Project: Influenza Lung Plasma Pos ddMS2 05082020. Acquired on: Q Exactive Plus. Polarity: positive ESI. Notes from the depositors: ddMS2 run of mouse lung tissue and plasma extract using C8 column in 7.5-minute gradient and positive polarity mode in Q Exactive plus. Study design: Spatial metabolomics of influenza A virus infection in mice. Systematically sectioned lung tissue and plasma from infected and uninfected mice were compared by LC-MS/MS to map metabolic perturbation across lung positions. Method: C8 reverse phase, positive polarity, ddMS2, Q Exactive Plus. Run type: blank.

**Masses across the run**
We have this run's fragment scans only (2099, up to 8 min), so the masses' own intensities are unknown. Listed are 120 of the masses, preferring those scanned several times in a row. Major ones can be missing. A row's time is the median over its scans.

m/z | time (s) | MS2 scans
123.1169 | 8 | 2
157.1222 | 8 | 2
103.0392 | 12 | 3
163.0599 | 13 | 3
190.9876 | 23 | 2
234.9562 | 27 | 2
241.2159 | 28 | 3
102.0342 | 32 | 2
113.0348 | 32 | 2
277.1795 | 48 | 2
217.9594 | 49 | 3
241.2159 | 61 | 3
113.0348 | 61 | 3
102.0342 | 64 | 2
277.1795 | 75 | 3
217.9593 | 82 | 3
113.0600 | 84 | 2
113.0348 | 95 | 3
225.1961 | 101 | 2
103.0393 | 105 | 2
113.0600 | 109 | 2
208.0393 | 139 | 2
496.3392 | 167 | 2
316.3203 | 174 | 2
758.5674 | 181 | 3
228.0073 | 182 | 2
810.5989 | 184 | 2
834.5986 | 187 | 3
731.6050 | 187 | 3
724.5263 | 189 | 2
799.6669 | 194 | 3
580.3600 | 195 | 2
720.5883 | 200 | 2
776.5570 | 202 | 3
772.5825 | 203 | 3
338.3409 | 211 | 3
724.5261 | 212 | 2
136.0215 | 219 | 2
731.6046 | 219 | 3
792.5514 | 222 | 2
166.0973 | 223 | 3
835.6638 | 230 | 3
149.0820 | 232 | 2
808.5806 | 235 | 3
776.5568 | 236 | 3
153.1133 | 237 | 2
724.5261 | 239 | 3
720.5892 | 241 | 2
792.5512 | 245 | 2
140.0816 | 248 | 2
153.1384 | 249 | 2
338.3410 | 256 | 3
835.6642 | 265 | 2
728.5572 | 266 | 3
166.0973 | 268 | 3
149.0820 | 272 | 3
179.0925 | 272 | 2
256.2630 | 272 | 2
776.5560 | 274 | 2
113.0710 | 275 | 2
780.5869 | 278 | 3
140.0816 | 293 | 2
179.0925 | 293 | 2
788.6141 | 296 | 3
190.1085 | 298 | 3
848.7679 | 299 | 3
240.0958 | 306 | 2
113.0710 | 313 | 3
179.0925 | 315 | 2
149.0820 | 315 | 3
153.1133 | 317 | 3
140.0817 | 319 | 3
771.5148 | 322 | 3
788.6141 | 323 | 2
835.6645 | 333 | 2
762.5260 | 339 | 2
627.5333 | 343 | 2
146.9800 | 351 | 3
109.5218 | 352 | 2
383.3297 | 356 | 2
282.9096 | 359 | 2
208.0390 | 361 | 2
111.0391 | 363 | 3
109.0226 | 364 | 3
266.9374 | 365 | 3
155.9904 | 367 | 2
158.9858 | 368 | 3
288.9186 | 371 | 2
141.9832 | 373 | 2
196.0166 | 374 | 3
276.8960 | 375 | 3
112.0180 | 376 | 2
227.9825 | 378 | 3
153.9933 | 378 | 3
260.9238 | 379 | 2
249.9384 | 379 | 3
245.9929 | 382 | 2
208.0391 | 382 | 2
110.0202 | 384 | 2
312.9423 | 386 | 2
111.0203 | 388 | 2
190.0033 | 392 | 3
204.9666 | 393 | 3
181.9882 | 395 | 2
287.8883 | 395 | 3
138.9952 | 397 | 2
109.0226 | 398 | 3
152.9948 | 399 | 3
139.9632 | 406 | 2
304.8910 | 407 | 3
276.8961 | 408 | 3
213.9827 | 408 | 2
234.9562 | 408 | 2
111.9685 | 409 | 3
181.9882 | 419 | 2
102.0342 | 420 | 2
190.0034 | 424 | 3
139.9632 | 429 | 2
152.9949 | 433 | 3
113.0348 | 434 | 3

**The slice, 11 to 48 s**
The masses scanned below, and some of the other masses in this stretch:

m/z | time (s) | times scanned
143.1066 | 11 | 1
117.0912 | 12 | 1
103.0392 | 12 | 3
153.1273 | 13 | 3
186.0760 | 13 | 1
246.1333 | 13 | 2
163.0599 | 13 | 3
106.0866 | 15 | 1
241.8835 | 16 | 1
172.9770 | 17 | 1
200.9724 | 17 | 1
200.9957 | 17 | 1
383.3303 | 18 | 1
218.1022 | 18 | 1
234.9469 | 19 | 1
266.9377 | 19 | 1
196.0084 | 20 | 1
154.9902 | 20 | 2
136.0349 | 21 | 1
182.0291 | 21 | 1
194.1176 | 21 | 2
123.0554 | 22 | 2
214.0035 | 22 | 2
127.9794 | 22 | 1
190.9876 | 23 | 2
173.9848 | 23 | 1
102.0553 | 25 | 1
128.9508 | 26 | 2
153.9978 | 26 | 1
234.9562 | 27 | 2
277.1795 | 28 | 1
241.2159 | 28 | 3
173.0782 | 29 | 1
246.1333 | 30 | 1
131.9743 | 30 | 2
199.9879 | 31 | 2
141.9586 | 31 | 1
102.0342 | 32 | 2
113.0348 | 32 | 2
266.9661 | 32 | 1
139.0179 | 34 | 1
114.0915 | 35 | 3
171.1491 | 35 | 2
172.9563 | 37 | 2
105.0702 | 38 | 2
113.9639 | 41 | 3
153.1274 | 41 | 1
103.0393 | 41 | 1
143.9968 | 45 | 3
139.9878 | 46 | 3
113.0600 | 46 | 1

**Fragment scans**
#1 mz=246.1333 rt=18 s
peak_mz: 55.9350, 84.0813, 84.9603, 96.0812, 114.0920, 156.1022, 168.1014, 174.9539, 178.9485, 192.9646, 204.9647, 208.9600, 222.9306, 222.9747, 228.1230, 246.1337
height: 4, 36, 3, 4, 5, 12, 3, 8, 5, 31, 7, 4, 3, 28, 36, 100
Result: Ion formula C11H20NO5+; adduct and structure open. A better scan would help confirm this.

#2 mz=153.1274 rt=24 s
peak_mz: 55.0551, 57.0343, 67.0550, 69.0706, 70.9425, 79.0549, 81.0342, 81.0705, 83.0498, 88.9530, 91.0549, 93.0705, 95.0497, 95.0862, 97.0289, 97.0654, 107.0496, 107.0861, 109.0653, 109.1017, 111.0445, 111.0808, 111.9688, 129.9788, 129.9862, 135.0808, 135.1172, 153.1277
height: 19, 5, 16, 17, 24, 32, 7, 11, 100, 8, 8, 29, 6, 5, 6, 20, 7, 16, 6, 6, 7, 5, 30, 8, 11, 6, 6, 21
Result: [M+H]+ of C10H16O; a weak lead is 2,4-Decadienal, CCCCCC=CC=CC=O or something close to it. (p = 0.54).
Annotated peaks:
- 153.1277 C10H17O+ precursor
- 135.1172 C10H15+ (H2O lost)
- 111.0808 C7H11O+ (C3H6 lost)
- 109.1017 C8H13+ (C2H4O lost)
- 109.0653 C7H9O+ (C3H8 lost)
- 107.0861 C8H11+ (C2H6O lost)
- 97.0654 C6H9O+ (C4H8 lost)
- 95.0862 C7H11+ (C3H6O lost)
- 95.0497 C6H7O+ (C4H10 lost)
- 93.0705 C7H9+ (C3H8O lost)
- 91.0549 C7H7+
- 83.0498 C5H7O+ (C5H10 lost)
- 81.0705 C6H9+ (C4H8O lost)
- 81.0342 C5H5O+ (C5H12 lost)
- 79.0549 C6H7+ (C4H10O lost)
- 69.0706 C5H9+ (C5H8O lost)
- 67.0550 C5H7+ (C5H10O lost)
- 57.0343 C3H5O+ (C7H12 lost)
- 55.0551 C4H7+ (C6H10O lost)

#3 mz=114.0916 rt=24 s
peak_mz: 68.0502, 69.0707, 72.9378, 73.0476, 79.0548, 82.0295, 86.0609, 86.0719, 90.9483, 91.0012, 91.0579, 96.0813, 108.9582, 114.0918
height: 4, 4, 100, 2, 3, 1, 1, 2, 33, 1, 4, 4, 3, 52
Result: Best ion formula, uncertain: C6H12NO+. Much of the strong signal is not assigned to this ion.

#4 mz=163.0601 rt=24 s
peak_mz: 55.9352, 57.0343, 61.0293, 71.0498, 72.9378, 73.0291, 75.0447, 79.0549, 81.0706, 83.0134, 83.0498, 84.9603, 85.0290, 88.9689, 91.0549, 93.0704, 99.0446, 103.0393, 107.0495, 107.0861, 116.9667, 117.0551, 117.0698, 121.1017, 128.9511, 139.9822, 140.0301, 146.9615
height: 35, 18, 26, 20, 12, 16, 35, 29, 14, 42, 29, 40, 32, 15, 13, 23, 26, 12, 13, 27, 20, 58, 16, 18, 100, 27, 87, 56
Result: Best ion formula, uncertain: C6H11O5+. Much of the strong signal is not assigned to this ion.

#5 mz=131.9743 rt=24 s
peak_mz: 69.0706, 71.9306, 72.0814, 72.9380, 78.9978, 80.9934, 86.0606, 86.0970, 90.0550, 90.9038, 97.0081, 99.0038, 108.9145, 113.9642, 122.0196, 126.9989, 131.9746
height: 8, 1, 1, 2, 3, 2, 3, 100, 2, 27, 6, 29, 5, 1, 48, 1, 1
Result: No formula scored well. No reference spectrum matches.

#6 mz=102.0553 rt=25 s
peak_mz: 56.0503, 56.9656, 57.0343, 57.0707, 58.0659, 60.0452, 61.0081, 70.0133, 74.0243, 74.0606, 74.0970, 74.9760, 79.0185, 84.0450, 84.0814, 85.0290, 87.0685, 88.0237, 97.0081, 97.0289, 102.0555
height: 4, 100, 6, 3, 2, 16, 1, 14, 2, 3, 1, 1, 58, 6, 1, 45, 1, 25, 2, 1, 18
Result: Best ion formula, uncertain: C4H8NO2+. Much of the strong signal is not assigned to this ion.

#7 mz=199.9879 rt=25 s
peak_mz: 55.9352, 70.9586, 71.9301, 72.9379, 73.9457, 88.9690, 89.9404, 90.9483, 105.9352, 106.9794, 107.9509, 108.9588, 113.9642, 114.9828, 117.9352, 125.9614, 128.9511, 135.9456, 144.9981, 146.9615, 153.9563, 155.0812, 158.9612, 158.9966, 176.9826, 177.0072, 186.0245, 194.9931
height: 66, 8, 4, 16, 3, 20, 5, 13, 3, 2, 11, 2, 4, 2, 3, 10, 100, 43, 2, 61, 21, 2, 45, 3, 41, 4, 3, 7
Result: Reads as inorganic or metal-containing ion. (p = 0.80)

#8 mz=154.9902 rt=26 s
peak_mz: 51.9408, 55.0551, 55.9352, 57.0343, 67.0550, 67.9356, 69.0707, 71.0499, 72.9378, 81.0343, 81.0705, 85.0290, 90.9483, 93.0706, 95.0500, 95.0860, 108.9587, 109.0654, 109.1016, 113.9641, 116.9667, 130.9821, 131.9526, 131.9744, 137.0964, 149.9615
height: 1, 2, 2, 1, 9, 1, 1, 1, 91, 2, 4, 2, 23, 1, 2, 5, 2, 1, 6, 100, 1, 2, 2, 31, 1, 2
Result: Reads as inorganic or metal-containing ion. (p = 0.80)

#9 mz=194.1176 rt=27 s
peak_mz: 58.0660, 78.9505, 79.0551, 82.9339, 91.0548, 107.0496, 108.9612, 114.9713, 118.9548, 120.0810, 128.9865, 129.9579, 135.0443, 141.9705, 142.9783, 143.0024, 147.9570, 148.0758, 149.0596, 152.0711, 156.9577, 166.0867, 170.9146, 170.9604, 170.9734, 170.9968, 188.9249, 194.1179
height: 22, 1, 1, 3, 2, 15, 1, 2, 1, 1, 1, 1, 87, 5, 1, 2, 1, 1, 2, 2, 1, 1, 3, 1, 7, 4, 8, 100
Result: Ion C11H16NO2+, likely [M]+ of C11H16NO2; structure open. (p = 0.85).
Annotated peaks:
- 194.1179 C11H16NO2+ precursor
- 135.0443 C8H7O2+ (C3H9N lost)
- 107.0496 C7H7O+ (C4H9NO lost)
- 58.0660 C3H8N+
Ranked candidates for C11H16NO2 [M]+:
- (4-carboxyphenyl)methyl-trimethylazanium, C[N+](C)(C)Cc1ccc(C(=O)O)cc1: 57%
- (3-carboxyphenyl)methyl-trimethylazanium, C[N+](C)(C)Cc1cccc(C(=O)O)c1: 6%
- other: 37%

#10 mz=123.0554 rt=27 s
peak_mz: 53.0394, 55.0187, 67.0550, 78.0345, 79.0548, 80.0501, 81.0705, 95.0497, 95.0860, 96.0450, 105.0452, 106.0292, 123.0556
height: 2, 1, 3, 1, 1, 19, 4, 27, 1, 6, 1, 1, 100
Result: Ion formula C6H7N2O+; adduct and structure open.

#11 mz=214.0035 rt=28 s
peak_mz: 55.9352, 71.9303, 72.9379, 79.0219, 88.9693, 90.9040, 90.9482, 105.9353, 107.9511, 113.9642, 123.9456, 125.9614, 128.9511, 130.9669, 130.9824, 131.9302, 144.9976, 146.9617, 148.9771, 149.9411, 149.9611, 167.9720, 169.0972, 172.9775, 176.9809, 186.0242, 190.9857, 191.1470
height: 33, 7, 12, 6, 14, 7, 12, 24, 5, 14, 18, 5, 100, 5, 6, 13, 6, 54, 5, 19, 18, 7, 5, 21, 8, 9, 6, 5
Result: Reads as inorganic or metal-containing ion. (p = 0.80)

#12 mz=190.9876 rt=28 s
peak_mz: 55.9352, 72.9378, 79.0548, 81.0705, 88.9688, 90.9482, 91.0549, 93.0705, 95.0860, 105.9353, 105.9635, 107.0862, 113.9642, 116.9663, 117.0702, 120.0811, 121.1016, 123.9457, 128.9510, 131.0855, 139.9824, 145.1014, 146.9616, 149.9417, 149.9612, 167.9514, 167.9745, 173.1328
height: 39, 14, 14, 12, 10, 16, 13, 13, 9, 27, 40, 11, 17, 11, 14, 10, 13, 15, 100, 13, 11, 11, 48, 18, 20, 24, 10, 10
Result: Reads as inorganic or metal-containing ion. (p = 0.80)

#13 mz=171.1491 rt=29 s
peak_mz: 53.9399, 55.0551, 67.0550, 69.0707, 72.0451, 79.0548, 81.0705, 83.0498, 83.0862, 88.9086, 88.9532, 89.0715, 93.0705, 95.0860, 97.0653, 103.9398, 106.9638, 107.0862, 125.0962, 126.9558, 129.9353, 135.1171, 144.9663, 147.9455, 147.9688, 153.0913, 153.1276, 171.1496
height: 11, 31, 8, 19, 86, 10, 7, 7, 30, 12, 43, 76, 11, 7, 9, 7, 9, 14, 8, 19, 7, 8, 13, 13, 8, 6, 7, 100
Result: Ion C9H19N2O+, likely [M+H]+ of C9H18N2O; structure open. (p = 0.85).
Annotated peaks:
- 171.1496 C9H19N2O+ precursor
- 125.0962 C8H13O+ (CH6N2 lost)
- 107.0862 C8H11+
- 97.0653 C6H9O+ (C3H10N2 lost)
- 95.0860 C7H11+ (C2H8N2O lost)
- 93.0705 C7H9+
- 89.0715 C3H9N2O+ (C6H10 lost)
- 83.0862 C6H11+ (C3H8N2O lost)
- 83.0498 C5H7O+ (C4H12N2 lost)
- 81.0705 C6H9+ (C3H10N2O lost)
- 79.0548 C6H7+
- 72.0451 C3H6NO+ (C6H13N lost)
- 69.0707 C5H9+
- 67.0550 C5H7+
- 55.0551 C4H7+
Ranked candidates for C9H18N2O [M+H]+:
- 3-Cyclohexyl-1,1-dimethylurea, CN(C)C(=O)NC1CCCCC1: 27%
- other: 73%

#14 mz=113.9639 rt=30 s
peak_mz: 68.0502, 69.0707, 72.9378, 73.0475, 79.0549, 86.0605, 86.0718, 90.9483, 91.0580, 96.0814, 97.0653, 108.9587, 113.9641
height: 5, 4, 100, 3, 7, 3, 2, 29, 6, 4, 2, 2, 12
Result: Probably not a sample metabolite as such: iron adduct ion, FeC2H4NO+. (p = 0.97)

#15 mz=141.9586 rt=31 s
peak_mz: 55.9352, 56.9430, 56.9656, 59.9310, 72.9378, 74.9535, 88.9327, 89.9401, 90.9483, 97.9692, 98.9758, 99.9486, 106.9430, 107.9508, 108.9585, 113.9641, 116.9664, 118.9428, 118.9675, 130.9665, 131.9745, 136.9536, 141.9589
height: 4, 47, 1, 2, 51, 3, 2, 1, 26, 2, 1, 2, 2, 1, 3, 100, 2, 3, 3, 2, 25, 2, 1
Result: Reads as inorganic or metal-containing ion. (p = 0.80)

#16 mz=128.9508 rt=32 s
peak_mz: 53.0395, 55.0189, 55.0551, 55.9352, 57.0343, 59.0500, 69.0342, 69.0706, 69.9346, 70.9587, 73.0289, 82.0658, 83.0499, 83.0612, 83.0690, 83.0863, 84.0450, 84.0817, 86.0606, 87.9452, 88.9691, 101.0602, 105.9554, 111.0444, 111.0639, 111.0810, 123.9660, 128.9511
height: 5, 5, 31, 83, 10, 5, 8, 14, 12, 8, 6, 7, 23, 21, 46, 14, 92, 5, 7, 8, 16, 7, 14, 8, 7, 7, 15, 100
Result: Best ion formula, uncertain: C2H3Cl2O2+. Much of the strong signal is not assigned to this ion.

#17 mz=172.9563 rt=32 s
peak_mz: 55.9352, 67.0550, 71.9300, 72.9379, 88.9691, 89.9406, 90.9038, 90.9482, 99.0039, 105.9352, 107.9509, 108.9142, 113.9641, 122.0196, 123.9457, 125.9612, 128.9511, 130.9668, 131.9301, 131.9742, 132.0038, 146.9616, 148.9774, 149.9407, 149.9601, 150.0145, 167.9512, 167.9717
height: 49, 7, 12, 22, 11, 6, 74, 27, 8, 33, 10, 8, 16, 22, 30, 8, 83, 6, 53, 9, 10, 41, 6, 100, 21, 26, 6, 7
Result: Reads as inorganic or metal-containing ion. (p = 0.80)

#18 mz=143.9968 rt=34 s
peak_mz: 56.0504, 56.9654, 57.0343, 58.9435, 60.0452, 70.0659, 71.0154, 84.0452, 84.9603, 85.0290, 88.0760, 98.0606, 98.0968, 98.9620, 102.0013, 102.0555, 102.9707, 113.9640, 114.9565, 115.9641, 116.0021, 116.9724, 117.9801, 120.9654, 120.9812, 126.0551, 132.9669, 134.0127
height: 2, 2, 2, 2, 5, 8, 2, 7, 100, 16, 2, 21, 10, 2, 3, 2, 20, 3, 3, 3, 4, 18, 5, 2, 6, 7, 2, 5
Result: Reads as inorganic or metal-containing ion. A better scan would help confirm this. (p = 0.78)

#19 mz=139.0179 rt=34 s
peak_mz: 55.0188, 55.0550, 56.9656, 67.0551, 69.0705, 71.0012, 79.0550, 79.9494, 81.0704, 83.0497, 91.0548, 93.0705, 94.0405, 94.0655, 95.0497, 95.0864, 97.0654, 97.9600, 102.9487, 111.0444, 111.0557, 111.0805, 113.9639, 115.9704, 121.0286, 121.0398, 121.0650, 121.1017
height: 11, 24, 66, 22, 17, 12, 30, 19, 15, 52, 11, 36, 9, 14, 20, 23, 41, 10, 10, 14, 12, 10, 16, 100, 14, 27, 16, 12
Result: Low-mass fragments fit 55.0550 C4H7+. No formula scored well. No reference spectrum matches.

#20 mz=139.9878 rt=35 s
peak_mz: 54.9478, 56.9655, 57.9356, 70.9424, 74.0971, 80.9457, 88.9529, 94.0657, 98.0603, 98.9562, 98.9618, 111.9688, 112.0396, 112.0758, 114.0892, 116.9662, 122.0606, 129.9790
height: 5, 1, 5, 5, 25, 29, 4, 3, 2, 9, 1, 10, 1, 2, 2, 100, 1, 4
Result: Reads as inorganic or metal-containing ion. (p = 0.80)

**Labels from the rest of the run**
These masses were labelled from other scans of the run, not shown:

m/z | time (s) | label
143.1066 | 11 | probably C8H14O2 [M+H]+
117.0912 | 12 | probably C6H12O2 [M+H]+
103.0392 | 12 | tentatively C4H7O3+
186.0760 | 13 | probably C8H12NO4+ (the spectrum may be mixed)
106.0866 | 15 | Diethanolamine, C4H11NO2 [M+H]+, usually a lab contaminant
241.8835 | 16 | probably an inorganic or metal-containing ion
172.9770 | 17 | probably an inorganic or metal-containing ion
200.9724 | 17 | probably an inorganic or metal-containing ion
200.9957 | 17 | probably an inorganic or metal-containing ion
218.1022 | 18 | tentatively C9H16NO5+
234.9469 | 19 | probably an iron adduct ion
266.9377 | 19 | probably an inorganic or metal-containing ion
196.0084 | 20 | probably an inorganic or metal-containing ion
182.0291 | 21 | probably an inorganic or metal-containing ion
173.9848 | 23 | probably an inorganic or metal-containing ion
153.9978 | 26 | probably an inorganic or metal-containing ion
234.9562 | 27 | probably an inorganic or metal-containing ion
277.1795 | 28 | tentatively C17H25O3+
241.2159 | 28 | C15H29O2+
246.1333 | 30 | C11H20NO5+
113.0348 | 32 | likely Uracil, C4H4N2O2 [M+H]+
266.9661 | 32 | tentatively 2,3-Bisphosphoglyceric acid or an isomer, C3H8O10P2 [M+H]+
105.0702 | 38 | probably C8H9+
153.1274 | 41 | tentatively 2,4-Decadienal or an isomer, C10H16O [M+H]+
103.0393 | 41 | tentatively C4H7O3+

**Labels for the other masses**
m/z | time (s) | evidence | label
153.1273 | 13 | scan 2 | tentatively 2,4-Decadienal or an isomer, C10H16O [M+H]+
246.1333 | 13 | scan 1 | probably C11H20NO5+
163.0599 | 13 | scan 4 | tentatively C6H11O5+ (the spectrum may be mixed)
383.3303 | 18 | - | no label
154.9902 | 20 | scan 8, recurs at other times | probably an inorganic or metal-containing ion (perhaps background, or a peak's tail)
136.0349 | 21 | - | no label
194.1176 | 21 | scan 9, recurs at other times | probably C11H16NO2 [M]+ (perhaps background, or a peak's tail)
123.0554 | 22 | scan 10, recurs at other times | probably C6H7N2O+ (perhaps background, or a peak's tail)
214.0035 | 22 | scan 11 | probably an inorganic or metal-containing ion
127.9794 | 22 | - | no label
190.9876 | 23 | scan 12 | probably an inorganic or metal-containing ion
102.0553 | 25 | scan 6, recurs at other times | tentatively C4H8NO2+ (the spectrum may be mixed) (perhaps background, or a peak's tail)
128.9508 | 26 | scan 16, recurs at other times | tentatively C2H3Cl2O2+ (the spectrum may be mixed) (perhaps background, or a peak's tail)
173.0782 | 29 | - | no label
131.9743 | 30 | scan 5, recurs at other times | no label (perhaps background, or a peak's tail)
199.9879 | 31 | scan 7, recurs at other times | probably an inorganic or metal-containing ion (perhaps background, or a peak's tail)
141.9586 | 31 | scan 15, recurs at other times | probably an inorganic or metal-containing ion (perhaps background, or a peak's tail)
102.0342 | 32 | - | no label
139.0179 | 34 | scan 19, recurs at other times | no label (perhaps background, or a peak's tail)
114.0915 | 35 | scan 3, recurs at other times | tentatively C6H12NO+ (the spectrum may be mixed) (perhaps background, or a peak's tail)
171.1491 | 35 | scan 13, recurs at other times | probably C9H18N2O [M+H]+ (perhaps background, or a peak's tail)
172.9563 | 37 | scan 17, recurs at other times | probably an inorganic or metal-containing ion (perhaps background, or a peak's tail)
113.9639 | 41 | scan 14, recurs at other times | probably an iron adduct ion (perhaps background, or a peak's tail)
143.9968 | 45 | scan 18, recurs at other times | probably an inorganic or metal-containing ion (perhaps background, or a peak's tail)
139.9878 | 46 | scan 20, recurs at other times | probably an inorganic or metal-containing ion (perhaps background, or a peak's tail)
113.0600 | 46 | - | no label